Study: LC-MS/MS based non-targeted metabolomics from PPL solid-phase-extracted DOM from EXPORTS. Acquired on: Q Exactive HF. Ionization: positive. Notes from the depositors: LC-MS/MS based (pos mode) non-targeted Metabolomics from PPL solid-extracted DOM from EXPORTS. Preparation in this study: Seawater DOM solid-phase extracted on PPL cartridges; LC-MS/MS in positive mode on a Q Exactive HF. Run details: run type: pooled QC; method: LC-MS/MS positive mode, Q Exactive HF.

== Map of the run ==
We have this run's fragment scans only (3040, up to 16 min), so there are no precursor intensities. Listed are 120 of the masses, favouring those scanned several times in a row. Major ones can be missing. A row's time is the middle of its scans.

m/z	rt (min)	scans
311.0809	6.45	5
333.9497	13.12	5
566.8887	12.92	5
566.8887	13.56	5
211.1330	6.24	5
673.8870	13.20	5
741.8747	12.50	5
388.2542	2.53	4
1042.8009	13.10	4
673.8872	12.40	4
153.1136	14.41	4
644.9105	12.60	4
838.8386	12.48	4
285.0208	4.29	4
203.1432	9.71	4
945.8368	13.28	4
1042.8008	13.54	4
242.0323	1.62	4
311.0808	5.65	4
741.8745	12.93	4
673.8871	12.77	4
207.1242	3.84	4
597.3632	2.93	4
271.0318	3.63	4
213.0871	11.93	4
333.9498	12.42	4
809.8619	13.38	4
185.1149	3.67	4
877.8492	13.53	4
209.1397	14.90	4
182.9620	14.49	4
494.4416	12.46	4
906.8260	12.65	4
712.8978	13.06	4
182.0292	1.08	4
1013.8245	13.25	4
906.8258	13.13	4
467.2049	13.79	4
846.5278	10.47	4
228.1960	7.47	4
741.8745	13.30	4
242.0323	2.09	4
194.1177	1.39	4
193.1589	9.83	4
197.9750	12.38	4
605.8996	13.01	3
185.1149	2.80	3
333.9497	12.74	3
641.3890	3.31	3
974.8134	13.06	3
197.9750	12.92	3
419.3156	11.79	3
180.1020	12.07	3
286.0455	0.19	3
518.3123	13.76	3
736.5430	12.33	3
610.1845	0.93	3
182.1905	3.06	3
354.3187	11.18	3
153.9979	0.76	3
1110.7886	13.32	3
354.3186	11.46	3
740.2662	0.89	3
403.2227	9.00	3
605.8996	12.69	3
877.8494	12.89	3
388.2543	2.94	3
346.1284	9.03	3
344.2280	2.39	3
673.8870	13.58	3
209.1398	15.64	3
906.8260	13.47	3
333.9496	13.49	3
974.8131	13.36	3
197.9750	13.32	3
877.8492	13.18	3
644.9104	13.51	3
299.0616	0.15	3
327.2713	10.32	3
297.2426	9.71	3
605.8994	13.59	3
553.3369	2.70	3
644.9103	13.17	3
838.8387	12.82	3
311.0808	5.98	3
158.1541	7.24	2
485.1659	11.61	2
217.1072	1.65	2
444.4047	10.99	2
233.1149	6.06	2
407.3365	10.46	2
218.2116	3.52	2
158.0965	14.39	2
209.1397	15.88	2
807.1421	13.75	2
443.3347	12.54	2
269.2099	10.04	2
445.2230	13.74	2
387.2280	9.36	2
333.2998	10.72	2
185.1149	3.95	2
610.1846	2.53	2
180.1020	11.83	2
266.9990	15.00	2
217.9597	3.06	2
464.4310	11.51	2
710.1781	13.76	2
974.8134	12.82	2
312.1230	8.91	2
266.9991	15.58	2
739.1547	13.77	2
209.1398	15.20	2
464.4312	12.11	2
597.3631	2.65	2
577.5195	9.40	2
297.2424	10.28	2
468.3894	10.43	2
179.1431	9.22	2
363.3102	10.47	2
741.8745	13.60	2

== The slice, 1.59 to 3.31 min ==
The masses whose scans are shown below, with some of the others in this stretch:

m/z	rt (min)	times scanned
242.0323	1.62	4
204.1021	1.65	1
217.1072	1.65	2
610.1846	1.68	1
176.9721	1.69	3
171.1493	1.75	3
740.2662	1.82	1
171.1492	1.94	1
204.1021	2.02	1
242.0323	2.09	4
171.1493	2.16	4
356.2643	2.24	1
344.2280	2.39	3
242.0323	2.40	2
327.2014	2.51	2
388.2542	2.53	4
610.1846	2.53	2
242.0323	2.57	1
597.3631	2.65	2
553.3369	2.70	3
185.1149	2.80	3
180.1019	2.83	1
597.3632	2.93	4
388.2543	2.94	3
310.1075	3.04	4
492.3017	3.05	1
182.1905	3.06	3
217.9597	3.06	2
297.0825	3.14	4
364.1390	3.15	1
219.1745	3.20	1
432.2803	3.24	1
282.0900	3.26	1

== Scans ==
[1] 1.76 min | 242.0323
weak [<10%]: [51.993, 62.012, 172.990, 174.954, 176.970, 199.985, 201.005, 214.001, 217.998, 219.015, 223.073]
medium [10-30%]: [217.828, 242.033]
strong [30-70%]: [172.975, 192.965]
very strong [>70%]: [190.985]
Reads as inorganic or metal-containing ion.

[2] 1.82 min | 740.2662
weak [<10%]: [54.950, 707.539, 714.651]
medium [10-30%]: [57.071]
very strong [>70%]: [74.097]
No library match. Formula candidates: C23H50NO25+ 0.11.

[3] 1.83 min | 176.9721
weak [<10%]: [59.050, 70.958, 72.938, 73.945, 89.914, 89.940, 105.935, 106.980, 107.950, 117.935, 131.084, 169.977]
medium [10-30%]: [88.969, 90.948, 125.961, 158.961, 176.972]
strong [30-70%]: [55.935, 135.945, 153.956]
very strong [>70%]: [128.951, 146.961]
Reads as inorganic or metal-containing ion.

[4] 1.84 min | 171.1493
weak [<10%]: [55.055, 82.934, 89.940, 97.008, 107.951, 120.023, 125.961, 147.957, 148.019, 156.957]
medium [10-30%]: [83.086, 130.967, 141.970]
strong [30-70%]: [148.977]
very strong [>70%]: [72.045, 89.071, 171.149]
Ion C9H19N2O+, likely [M+H]+ of C9H18N2O; structure open.
Candidates for C9H18N2O [M+H]+, with the chance of each: 3-Cyclohexyl-1,1-dimethylurea, CN(C)C(=O)NC1CCCCC1 (36%); not listed (64%)
Annotated peaks: 55.055 = C4H7+ (loss of C5H12N2O); 72.045 = C3H6NO+ (loss of C6H13N); 83.086 = C6H11+ (loss of C3H8N2O); 89.071 = C3H9N2O+ (loss of C6H10); 171.149 = C9H19N2O+ precursor

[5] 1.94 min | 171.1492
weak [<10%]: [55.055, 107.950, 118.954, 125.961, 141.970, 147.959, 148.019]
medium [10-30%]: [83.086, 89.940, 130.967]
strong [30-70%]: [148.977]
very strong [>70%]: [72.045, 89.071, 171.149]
Ion C9H19N2O+, likely [M+H]+ of C9H18N2O; structure open.
Candidates for C9H18N2O [M+H]+, with the chance of each: 3-Cyclohexyl-1,1-dimethylurea, CN(C)C(=O)NC1CCCCC1 (36%); not listed (64%)
Annotated peaks: 55.055 = C4H7+ (loss of C5H12N2O); 72.045 = C3H6NO+ (loss of C6H13N); 83.086 = C6H11+ (loss of C3H8N2O); 89.071 = C3H9N2O+ (loss of C6H10); 171.149 = C9H19N2O+ precursor

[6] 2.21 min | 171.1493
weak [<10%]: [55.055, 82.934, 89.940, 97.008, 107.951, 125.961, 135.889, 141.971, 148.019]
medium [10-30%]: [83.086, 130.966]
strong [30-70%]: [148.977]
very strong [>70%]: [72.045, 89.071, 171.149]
Ion C9H19N2O+, likely [M+H]+ of C9H18N2O; structure open.
Candidates for C9H18N2O [M+H]+, with the chance of each: 3-Cyclohexyl-1,1-dimethylurea, CN(C)C(=O)NC1CCCCC1 (36%); not listed (64%)
Annotated peaks: 55.055 = C4H7+ (loss of C5H12N2O); 72.045 = C3H6NO+ (loss of C6H13N); 83.086 = C6H11+ (loss of C3H8N2O); 89.071 = C3H9N2O+ (loss of C6H10); 171.149 = C9H19N2O+ precursor

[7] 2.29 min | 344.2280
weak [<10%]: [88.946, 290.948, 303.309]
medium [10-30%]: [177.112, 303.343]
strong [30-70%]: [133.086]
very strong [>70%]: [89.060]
Best structure, with high confidence: heptaethylene glycol, OCCOCCOCCOCCOCCOCCOCCO (C14H30O8, [M+NH4]+).
Candidates for C14H30O8 [M+NH4]+, with the chance of each: heptaethylene glycol, OCCOCCOCCOCCOCCOCCOCCO (92%); not listed (8%)
Annotated peaks: 89.060 = C4H9O2+; 133.086 = C6H13O3+; 177.112 = C8H17O4+

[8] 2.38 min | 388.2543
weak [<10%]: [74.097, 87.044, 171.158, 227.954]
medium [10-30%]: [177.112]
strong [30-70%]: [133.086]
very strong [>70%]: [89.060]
Best structure, with high confidence: Octaethylene glycol, OCCOCCOCCOCCOCCOCCOCCOCCO (C16H34O9, [M+NH4]+).
Candidates for C16H34O9 [M+NH4]+, with the chance of each: Octaethylene glycol, OCCOCCOCCOCCOCCOCCOCCOCCO (91%); not listed (9%)
Annotated peaks: 87.044 = C4H7O2+; 89.060 = C4H9O2+; 133.086 = C6H13O3+; 177.112 = C8H17O4+

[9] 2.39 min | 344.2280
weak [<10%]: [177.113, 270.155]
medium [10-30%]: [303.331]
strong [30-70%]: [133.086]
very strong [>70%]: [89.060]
Best structure, with high confidence: heptaethylene glycol, OCCOCCOCCOCCOCCOCCOCCO (C14H30O8, [M+NH4]+).
Candidates for C14H30O8 [M+NH4]+, with the chance of each: heptaethylene glycol, OCCOCCOCCOCCOCCOCCOCCO (96%); not listed (4%)
Annotated peaks: 89.060 = C4H9O2+; 133.086 = C6H13O3+; 177.113 = C8H17O4+; 270.155 = C10H24NO7+ (loss of C4H10O)

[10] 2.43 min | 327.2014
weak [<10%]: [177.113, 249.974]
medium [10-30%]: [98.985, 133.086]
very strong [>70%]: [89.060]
Best structure, with high confidence: heptaethylene glycol, OCCOCCOCCOCCOCCOCCOCCO (C14H30O8, [M+H]+).
Candidates for C14H30O8 [M+H]+, with the chance of each: heptaethylene glycol, OCCOCCOCCOCCOCCOCCOCCO (100%); not listed (0%)
Annotated peaks: 89.060 = C4H9O2+; 133.086 = C6H13O3+ (loss of C8H18O5); 177.113 = C8H17O4+ (loss of C6H14O4)

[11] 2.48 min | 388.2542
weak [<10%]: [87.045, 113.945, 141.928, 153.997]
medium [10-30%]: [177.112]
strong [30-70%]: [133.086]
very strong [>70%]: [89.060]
Best structure, with high confidence: Octaethylene glycol, OCCOCCOCCOCCOCCOCCOCCOCCO (C16H34O9, [M+NH4]+). Class: Organooxygen compounds.
Candidates for C16H34O9 [M+NH4]+, with the chance of each: Octaethylene glycol, OCCOCCOCCOCCOCCOCCOCCOCCO (91%); not listed (9%)
Annotated peaks: 87.045 = C4H7O2+; 89.060 = C4H9O2+; 133.086 = C6H13O3+; 177.112 = C8H17O4+

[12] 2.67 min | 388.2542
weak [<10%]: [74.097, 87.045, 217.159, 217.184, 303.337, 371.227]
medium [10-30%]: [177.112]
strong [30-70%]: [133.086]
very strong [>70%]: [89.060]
Best structure, with high confidence: Octaethylene glycol, OCCOCCOCCOCCOCCOCCOCCOCCO (C16H34O9, [M+NH4]+).
Candidates for C16H34O9 [M+NH4]+, with the chance of each: Octaethylene glycol, OCCOCCOCCOCCOCCOCCOCCOCCO (90%); not listed (10%)
Annotated peaks: 87.045 = C4H7O2+; 89.060 = C4H9O2+; 133.086 = C6H13O3+; 177.112 = C8H17O4+

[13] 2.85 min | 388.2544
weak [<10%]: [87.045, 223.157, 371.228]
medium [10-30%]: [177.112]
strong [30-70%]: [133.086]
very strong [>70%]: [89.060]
Best structure, with high confidence: Octaethylene glycol, OCCOCCOCCOCCOCCOCCOCCOCCO (C16H34O9, [M+NH4]+).
Candidates for C16H34O9 [M+NH4]+, with the chance of each: Octaethylene glycol, OCCOCCOCCOCCOCCOCCOCCOCCO (91%); not listed (9%)
Annotated peaks: 87.045 = C4H7O2+; 89.060 = C4H9O2+; 133.086 = C6H13O3+; 177.112 = C8H17O4+; 371.228 = C16H35O9+ (loss of NH3)

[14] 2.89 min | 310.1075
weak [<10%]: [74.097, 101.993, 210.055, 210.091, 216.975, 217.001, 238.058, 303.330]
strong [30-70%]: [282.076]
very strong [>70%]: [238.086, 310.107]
Ion formula probably C18H16NO4+.
Annotated peaks: 210.055 = C13H8NO2+ (loss of C5H8O2); 210.091 = C14H12NO+ (loss of C4H4O3); 238.086 = C15H12NO2+ (loss of C3H4O2); 282.076 = C16H12NO4+ (loss of C2H4); 310.107 = C18H16NO4+ precursor

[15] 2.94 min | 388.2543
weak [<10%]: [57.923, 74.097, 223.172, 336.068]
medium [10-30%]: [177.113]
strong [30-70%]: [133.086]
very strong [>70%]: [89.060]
Best structure, with high confidence: Octaethylene glycol, OCCOCCOCCOCCOCCOCCOCCOCCO (C16H34O9, [M+NH4]+).
Candidates for C16H34O9 [M+NH4]+, with the chance of each: Octaethylene glycol, OCCOCCOCCOCCOCCOCCOCCOCCO (90%); not listed (10%)
Annotated peaks: 89.060 = C4H9O2+; 133.086 = C6H13O3+; 177.113 = C8H17O4+

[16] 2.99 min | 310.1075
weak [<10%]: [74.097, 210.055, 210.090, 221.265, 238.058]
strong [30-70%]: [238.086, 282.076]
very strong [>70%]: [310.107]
Ion formula probably C18H16NO4+.
Annotated peaks: 210.055 = C13H8NO2+ (loss of C5H8O2); 238.086 = C15H12NO2+ (loss of C3H4O2); 282.076 = C16H12NO4+ (loss of C2H4); 310.107 = C18H16NO4+ precursor

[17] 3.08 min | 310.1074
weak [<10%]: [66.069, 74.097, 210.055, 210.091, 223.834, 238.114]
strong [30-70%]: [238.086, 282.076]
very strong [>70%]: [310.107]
Ion formula probably C18H16NO4+.
Annotated peaks: 210.055 = C13H8NO2+ (loss of C5H8O2); 210.091 = C14H12NO+ (loss of C4H4O3); 238.086 = C15H12NO2+ (loss of C3H4O2); 282.076 = C16H12NO4+ (loss of C2H4); 310.107 = C18H16NO4+ precursor

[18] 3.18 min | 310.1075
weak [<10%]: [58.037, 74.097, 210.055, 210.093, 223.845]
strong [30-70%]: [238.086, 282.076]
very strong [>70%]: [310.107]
Ion formula probably C18H16NO4+.
Annotated peaks: 210.055 = C13H8NO2+ (loss of C5H8O2); 210.093 = C14H12NO+ (loss of C4H4O3); 238.086 = C15H12NO2+ (loss of C3H4O2); 282.076 = C16H12NO4+ (loss of C2H4); 310.107 = C18H16NO4+ precursor

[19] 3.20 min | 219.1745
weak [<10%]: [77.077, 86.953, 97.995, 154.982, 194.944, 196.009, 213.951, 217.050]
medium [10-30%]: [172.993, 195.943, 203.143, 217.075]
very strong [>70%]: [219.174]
Ion formula probably C15H23O+.

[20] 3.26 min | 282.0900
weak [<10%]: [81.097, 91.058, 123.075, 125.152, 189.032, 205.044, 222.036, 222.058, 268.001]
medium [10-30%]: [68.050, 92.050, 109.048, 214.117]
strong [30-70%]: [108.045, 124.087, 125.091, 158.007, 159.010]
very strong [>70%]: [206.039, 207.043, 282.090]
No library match. Formula: undetermined.

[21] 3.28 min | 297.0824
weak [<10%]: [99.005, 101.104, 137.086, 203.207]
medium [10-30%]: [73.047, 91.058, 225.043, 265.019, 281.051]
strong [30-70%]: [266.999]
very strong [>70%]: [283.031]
Probably not a sample metabolite as such: iron adduct ion, FeC10H25O4S+.

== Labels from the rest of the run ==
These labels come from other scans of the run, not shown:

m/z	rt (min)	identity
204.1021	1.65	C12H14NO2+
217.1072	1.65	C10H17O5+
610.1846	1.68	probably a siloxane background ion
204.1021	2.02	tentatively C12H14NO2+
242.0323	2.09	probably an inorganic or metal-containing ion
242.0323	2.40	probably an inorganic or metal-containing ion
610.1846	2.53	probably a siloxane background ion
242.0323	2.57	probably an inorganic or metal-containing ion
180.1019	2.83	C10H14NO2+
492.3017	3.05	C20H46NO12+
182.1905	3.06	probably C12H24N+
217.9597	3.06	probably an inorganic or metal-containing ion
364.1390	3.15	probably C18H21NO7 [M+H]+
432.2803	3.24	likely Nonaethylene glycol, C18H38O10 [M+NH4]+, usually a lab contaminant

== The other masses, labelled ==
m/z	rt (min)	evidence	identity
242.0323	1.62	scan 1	probably an inorganic or metal-containing ion
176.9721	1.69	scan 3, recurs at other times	probably an inorganic or metal-containing ion (perhaps background, or a peak's tail)
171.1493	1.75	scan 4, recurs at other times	probably C9H18N2O [M+H]+ (perhaps background, or a peak's tail)
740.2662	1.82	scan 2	unlabelled
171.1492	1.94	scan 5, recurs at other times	probably C9H18N2O [M+H]+ (perhaps background, or a peak's tail)
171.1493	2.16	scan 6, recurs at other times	probably C9H18N2O [M+H]+ (perhaps background, or a peak's tail)
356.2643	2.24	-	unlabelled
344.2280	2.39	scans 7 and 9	heptaethylene glycol, C14H30O8 [M+NH4]+, usually a lab contaminant
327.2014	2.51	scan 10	heptaethylene glycol, C14H30O8 [M+H]+, usually a lab contaminant
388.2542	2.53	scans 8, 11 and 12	Octaethylene glycol, C16H34O9 [M+NH4]+, usually a lab contaminant
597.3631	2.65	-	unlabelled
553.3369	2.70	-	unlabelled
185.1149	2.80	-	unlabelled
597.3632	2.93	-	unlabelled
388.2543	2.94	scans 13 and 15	Octaethylene glycol, C16H34O9 [M+NH4]+, usually a lab contaminant
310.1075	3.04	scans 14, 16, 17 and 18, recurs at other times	tentatively C18H16NO4+ (perhaps background, or a peak's tail)
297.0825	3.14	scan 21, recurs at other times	probably an iron adduct ion (perhaps background, or a peak's tail)
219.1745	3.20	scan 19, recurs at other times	tentatively C15H23O+ (perhaps background, or a peak's tail)
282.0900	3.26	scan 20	unlabelled